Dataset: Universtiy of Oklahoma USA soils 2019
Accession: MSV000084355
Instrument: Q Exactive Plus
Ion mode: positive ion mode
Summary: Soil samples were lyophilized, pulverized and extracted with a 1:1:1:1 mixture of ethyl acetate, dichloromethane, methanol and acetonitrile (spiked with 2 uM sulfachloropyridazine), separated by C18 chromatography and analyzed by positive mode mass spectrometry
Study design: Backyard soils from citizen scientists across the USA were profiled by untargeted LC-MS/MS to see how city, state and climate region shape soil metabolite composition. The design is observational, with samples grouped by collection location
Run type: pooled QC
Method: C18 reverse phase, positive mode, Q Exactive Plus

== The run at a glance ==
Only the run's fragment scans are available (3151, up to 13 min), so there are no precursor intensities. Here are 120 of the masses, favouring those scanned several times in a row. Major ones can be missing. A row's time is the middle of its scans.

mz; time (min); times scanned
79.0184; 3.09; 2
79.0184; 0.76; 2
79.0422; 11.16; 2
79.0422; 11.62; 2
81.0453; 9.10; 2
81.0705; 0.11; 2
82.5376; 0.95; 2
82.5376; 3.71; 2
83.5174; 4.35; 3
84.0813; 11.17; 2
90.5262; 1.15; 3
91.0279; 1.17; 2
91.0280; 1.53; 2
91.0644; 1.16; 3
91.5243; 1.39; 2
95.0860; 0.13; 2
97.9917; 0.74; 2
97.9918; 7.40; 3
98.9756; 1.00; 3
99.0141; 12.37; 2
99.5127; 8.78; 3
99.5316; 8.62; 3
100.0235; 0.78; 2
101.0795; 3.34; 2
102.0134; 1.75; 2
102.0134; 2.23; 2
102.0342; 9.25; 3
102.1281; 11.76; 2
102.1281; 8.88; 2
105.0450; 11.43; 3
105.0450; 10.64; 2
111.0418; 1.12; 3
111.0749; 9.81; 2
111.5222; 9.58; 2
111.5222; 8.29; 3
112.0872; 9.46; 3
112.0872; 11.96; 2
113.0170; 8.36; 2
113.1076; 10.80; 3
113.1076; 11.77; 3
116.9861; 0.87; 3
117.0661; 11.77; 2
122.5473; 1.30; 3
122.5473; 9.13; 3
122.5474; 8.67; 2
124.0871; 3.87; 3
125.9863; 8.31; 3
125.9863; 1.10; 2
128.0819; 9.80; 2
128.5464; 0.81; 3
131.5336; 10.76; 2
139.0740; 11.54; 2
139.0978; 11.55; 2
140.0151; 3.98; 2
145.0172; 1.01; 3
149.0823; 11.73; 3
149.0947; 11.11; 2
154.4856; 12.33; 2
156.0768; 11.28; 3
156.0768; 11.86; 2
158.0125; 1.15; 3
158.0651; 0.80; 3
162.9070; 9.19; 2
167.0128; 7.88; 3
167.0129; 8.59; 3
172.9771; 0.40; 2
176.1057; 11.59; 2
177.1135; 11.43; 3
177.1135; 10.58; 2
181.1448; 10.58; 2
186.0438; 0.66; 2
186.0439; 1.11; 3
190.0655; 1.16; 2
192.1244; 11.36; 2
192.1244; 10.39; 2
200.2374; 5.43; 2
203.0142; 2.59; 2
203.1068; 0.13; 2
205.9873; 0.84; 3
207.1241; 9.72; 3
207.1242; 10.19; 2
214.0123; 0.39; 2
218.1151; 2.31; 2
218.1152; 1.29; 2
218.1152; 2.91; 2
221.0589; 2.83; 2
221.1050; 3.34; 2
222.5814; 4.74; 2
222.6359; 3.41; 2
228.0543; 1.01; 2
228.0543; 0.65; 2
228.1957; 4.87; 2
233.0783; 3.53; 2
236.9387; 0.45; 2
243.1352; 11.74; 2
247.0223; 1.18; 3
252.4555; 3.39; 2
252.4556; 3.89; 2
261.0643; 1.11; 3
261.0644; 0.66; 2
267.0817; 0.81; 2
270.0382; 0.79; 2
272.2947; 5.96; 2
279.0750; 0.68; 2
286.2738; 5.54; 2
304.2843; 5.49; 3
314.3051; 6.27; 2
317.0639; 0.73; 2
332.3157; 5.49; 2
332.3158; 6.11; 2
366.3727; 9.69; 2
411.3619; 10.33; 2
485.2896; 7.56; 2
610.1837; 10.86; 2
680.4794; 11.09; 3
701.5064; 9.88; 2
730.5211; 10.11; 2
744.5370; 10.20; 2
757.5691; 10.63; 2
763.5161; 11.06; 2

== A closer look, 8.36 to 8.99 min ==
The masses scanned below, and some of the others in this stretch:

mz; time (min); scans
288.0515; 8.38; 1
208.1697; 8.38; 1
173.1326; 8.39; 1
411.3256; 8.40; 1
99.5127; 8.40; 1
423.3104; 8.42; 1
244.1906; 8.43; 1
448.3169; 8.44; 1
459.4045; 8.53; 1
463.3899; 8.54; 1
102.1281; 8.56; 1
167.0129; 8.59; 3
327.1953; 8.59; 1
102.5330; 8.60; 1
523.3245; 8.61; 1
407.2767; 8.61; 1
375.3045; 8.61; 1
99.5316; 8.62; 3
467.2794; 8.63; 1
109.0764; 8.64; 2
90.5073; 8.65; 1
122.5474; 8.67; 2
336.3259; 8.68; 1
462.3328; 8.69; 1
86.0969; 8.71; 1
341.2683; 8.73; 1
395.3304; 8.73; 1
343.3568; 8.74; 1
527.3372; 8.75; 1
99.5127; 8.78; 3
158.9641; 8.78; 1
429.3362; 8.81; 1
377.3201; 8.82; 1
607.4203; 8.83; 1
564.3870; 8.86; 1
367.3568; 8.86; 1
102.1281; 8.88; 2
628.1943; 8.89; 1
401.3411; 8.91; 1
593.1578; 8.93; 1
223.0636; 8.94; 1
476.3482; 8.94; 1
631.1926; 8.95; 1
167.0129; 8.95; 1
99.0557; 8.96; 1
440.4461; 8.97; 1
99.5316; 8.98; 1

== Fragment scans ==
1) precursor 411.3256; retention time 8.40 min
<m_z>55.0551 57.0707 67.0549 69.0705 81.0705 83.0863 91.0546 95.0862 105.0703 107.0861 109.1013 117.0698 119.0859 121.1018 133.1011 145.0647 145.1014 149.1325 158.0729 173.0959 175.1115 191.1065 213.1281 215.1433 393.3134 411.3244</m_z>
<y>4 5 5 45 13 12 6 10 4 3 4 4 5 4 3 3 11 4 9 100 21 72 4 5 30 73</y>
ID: Composition C28H43O2+; not identified further. Estimated probability 0.98. Likely class: Steroids and steroid derivatives. A better scan would help confirm this.
Assigned peaks:
  m/z 411.3244 C28H43O2+ (precursor)
  m/z 215.1433 C15H19O+
  m/z 213.1281 C15H17O+
  m/z 191.1065 C12H15O2+
  m/z 175.1115 C12H15O+
  m/z 173.0959 C12H13O+
  m/z 149.1325 C11H17+
  m/z 145.1014 C11H13+
  m/z 119.0859 C9H11+
  m/z 105.0703 C8H9+
  m/z 95.0862 C7H11+
  m/z 91.0546 C7H7+
  m/z 83.0863 C6H11+
  m/z 81.0705 C6H9+
  m/z 69.0705 C5H9+
  m/z 67.0549 C5H7+
  m/z 57.0707 C4H9+
  m/z 55.0551 C4H7+

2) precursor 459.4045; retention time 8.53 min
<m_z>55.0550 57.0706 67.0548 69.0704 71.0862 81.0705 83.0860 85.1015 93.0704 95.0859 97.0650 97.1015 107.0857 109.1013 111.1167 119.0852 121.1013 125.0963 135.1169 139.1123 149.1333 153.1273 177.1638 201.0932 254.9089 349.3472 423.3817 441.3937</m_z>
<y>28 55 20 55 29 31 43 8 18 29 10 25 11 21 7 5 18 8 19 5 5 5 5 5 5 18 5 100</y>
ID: Tentatively the lipid MG 24:0;O (C27H54O5, [M+H]+). Estimated probability 0.56.
Assigned peaks:
  m/z 441.3937 C27H53O4+
  m/z 349.3472 C24H45O+
  m/z 177.1638 C13H21+
  m/z 153.1273 C10H17O+
  m/z 149.1333 C11H17+
  m/z 139.1123 C9H15O+
  m/z 135.1169 C10H15+
  m/z 125.0963 C8H13O+
  m/z 121.1013 C9H13+
  m/z 119.0852 C9H11+
  m/z 111.1167 C8H15+
  m/z 109.1013 C8H13+
  m/z 107.0857 C8H11+
  m/z 97.1015 C7H13+
  m/z 97.0650 C6H9O+
  m/z 95.0859 C7H11+
  m/z 93.0704 C7H9+
  m/z 85.1015 C6H13+
  m/z 83.0860 C6H11+
  m/z 81.0705 C6H9+
  m/z 71.0862 C5H11+
  m/z 69.0704 C5H9+
  m/z 67.0548 C5H7+
  m/z 57.0706 C4H9+
  m/z 55.0550 C4H7+

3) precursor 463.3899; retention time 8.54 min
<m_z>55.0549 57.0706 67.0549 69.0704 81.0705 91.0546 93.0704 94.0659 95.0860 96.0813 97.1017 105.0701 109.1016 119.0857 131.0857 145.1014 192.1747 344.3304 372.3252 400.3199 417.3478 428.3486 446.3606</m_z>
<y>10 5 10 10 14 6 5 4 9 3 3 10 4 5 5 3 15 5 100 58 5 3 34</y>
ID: Composition C28H51N2O3+; not identified further.

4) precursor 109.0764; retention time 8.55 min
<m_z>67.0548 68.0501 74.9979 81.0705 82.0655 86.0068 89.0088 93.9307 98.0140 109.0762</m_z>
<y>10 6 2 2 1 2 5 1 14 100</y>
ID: Composition C6H9N2+; not identified further.

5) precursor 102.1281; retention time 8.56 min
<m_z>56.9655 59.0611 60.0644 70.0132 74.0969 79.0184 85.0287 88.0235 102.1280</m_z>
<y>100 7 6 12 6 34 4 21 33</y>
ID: Composition C6H16N+; not identified further. A better scan would help confirm this. Much of the strong signal is not assigned to this ion.

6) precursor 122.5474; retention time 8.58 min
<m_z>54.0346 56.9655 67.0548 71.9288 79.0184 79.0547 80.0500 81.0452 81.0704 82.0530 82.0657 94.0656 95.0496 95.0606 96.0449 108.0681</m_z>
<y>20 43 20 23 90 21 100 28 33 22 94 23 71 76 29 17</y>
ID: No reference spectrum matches. Formula: undetermined.

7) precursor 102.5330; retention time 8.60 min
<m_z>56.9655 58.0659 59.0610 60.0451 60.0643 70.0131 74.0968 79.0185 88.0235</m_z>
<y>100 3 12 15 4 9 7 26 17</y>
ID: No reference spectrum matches. Formula: undetermined.

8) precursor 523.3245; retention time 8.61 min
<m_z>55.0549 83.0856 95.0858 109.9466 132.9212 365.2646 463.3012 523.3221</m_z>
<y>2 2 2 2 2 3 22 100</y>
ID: Best ion formula, uncertain: C27H48NaO8+. A better scan would help confirm this.

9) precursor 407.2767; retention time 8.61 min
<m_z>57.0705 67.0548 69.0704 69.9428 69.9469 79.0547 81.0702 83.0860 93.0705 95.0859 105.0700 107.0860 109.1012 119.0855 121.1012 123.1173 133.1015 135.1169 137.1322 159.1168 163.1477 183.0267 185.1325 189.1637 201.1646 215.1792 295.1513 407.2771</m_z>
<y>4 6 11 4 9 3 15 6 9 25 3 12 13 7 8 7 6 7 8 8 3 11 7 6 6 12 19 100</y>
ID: Best ion formula, uncertain: C22H40NaO5+. Estimated probability 0.76.
Assigned peaks:
  m/z 407.2771 C22H40NaO5+ (precursor)
  m/z 295.1513 C14H24NaO5+
  m/z 215.1792 C16H23+
  m/z 201.1646 C15H21+
  m/z 189.1637 C14H21+
  m/z 185.1325 C14H17+
  m/z 183.0267 C6H8NaO5+
  m/z 163.1477 C12H19+
  m/z 159.1168 C12H15+
  m/z 137.1322 C10H17+
  m/z 135.1169 C10H15+
  m/z 133.1015 C10H13+
  m/z 123.1173 C9H15+
  m/z 121.1012 C9H13+
  m/z 119.0855 C9H11+
  m/z 109.1012 C8H13+
  m/z 107.0860 C8H11+
  m/z 105.0700 C8H9+
  m/z 95.0859 C7H11+
  m/z 93.0705 C7H9+
  m/z 83.0860 C6H11+
  m/z 81.0702 C6H9+
  m/z 79.0547 C6H7+
  m/z 69.0704 C5H9+
  m/z 67.0548 C5H7+
  m/z 57.0705 C4H9+

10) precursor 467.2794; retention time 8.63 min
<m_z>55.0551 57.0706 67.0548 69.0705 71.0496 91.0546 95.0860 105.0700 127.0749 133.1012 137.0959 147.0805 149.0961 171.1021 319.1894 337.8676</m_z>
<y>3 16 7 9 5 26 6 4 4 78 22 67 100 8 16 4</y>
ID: Composition C29H39O5+; not identified further. Estimated probability 0.99.
Assigned peaks:
  m/z 171.1021 C9H15O3+
  m/z 149.0961 C10H13O+
  m/z 147.0805 C10H11O+
  m/z 137.0959 C9H13O+
  m/z 133.1012 C10H13+
  m/z 127.0749 C7H11O2+
  m/z 105.0700 C8H9+
  m/z 95.0860 C7H11+
  m/z 91.0546 C7H7+
  m/z 71.0496 C4H7O+
  m/z 69.0705 C5H9+
  m/z 67.0548 C5H7+
  m/z 57.0706 C4H9+

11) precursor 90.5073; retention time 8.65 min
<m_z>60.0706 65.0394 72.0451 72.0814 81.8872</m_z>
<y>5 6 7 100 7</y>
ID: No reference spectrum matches. Formula: undetermined.

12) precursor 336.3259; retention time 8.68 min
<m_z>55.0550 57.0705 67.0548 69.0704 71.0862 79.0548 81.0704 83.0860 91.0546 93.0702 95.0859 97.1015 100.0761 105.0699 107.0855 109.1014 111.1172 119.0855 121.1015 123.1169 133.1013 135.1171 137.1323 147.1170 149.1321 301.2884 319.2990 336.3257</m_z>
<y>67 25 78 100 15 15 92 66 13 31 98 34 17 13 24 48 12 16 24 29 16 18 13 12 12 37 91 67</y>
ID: Tentatively the lipid FA 22:2 amide (C22H41NO, [M+H]+). Estimated probability 0.53.
Assigned peaks:
  m/z 336.3257 C22H42NO+ (precursor)
  m/z 319.2990 C22H39O+
  m/z 301.2884 C22H37+
  m/z 149.1321 C11H17+
  m/z 147.1170 C11H15+
  m/z 137.1323 C10H17+
  m/z 135.1171 C10H15+
  m/z 133.1013 C10H13+
  m/z 123.1169 C9H15+
  m/z 121.1015 C9H13+
  m/z 119.0855 C9H11+
  m/z 111.1172 C8H15+
  m/z 109.1014 C8H13+
  m/z 107.0855 C8H11+
  m/z 105.0699 C8H9+
  m/z 100.0761 C5H10NO+
  m/z 97.1015 C7H13+
  m/z 95.0859 C7H11+
  m/z 93.0702 C7H9+
  m/z 91.0546 C7H7+
  m/z 83.0860 C6H11+
  m/z 81.0704 C6H9+
  m/z 79.0548 C6H7+
  m/z 71.0862 C5H11+
  m/z 69.0704 C5H9+
  m/z 67.0548 C5H7+
  m/z 57.0705 C4H9+
  m/z 55.0550 C4H7+

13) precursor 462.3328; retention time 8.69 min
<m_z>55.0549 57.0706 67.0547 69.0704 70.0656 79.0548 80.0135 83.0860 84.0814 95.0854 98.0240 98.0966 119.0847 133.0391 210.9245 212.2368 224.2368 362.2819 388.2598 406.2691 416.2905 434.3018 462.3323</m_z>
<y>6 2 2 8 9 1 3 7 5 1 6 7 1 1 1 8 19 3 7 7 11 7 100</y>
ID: Best ion formula, uncertain: C26H44N3O4+. Estimated probability 0.66.
Assigned peaks:
  m/z 462.3323 C26H44N3O4+ (precursor)
  m/z 434.3018 C24H40N3O4+
  m/z 416.2905 C24H38N3O3+
  m/z 406.2691 C22H36N3O4+
  m/z 388.2598 C22H34N3O3+
  m/z 362.2819 C21H36N3O2+
  m/z 224.2368 C15H30N+
  m/z 212.2368 C14H30N+
  m/z 133.0391 C7H5N2O+
  m/z 98.0966 C6H12N+
  m/z 98.0240 C4H4NO2+
  m/z 95.0854 C7H11+
  m/z 84.0814 C5H10N+
  m/z 83.0860 C6H11+
  m/z 80.0135 C4H2NO+
  m/z 79.0548 C6H7+
  m/z 70.0656 C4H8N+
  m/z 69.0704 C5H9+
  m/z 67.0547 C5H7+
  m/z 57.0706 C4H9+
  m/z 55.0549 C4H7+

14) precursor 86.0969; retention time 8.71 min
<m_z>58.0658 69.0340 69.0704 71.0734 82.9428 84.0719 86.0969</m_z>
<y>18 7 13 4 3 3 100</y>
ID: Ion C5H12N+, likely [M+H]+ of C5H11N; structure open. Estimated probability 0.87.
Ranked candidates for C5H11N [M+H]+:
  Piperidine, C1CCNCC1 0.40
  3-methylbutan-1-imine, CC(C)CC=N 0.10
  2-methylbutan-1-imine, CCC(C)C=N 0.04
  something else 0.46
Assigned peaks:
  m/z 86.0969 C5H12N+ (precursor)
  m/z 69.0704 C5H9+
  m/z 58.0658 C3H8N+

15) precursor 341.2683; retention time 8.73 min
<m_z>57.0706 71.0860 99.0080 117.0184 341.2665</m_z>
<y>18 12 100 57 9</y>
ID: [M+H]+ of C20H36O4, probably Bis(2-ethylhexyl), CCCCC(CC)COC(=O)C=CC(=O)OCC(CC)CCCC. Estimated probability 0.79. Likely class: Fatty Acyls.
Ranked candidates for C20H36O4 [M+H]+:
  Bis(2-ethylhexyl), CCCCC(CC)COC(=O)C=CC(=O)OCC(CC)CCCC 0.79
  something else 0.21
Assigned peaks:
  m/z 341.2665 C20H37O4+ (precursor)
  m/z 117.0184 C4H5O4+
  m/z 99.0080 C4H3O3+
  m/z 71.0860 C5H11+
  m/z 57.0706 C4H9+ (*CCCC)

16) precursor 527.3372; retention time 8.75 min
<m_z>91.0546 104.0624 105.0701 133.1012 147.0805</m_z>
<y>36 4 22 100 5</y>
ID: Best ion formula, uncertain: C32H47O6+. Estimated probability 0.78.
Assigned peaks:
  m/z 147.0805 C10H11O+
  m/z 133.1012 C10H13+
  m/z 105.0701 C8H9+
  m/z 91.0546 C7H7+

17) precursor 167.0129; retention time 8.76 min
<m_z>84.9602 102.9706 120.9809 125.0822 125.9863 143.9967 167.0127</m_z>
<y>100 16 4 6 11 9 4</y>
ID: Likely inorganic or metal-containing ion. Estimated probability 0.80.

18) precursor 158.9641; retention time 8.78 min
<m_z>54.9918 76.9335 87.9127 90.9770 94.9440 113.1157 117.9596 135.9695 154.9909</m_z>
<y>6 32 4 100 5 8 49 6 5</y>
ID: Likely salt cluster ion. Estimated probability 0.80.

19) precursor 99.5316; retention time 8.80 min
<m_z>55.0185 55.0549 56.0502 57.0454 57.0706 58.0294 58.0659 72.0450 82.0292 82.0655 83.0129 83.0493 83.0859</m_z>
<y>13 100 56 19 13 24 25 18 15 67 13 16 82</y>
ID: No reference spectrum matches. Formula: undetermined.

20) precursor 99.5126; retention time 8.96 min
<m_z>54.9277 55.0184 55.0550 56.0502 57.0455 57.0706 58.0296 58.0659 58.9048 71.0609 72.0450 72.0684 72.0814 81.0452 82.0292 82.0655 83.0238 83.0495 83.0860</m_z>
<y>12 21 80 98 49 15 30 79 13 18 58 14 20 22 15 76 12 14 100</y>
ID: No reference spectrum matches. Formula: undetermined.

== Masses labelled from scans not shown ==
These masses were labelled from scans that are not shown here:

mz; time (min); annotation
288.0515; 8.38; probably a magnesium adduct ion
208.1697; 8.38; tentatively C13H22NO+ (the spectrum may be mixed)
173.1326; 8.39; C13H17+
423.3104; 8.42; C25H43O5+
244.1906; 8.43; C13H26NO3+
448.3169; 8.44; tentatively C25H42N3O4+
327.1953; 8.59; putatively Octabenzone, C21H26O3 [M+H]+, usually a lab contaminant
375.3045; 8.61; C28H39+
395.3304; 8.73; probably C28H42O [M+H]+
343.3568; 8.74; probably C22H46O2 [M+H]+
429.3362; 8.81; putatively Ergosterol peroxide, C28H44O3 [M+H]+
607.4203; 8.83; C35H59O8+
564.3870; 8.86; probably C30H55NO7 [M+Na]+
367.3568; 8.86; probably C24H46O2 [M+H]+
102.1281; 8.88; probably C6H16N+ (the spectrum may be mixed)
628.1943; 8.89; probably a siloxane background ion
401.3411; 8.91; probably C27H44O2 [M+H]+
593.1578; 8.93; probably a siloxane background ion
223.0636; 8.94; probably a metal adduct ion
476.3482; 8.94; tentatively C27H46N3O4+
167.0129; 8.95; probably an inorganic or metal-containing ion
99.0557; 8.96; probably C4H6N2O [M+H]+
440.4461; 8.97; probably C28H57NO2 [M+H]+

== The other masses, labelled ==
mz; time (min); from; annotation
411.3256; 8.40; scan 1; probably C28H43O2+
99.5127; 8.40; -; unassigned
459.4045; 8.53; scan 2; tentatively MG 24:0;O, C27H54O5 [M+H]+
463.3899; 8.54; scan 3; probably C28H51N2O3+
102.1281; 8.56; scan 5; probably C6H16N+ (the spectrum may be mixed)
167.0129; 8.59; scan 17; probably an inorganic or metal-containing ion
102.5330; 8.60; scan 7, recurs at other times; unassigned (perhaps background, or a peak's tail)
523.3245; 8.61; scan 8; tentatively C27H48NaO8+
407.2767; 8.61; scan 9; tentatively C22H40NaO5+
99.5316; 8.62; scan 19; unassigned
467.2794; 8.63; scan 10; C29H39O5+
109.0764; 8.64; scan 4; probably C6H9N2+
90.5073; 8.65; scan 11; unassigned
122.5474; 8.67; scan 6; unassigned
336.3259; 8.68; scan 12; tentatively FA 22:2 amide, C22H41NO [M+H]+, usually a lab contaminant
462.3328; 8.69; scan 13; tentatively C26H44N3O4+
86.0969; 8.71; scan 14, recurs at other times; probably C5H11N [M+H]+ (perhaps background, or a peak's tail)
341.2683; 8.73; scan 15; likely Bis(2-ethylhexyl), C20H36O4 [M+H]+, usually a lab contaminant
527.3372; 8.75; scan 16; tentatively C32H47O6+
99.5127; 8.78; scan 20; unassigned
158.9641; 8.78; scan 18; probably a salt cluster ion
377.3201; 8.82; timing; probably [M+H-H2O]+ of the molecule that gives 395.3304 (C28H42O)
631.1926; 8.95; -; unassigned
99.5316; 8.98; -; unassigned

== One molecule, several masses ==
- At 8.73 min, 2 masses probably come from one molecule, C28H42O: 395.3304 [M+H]+ and 377.3201 [M+H-H2O]+.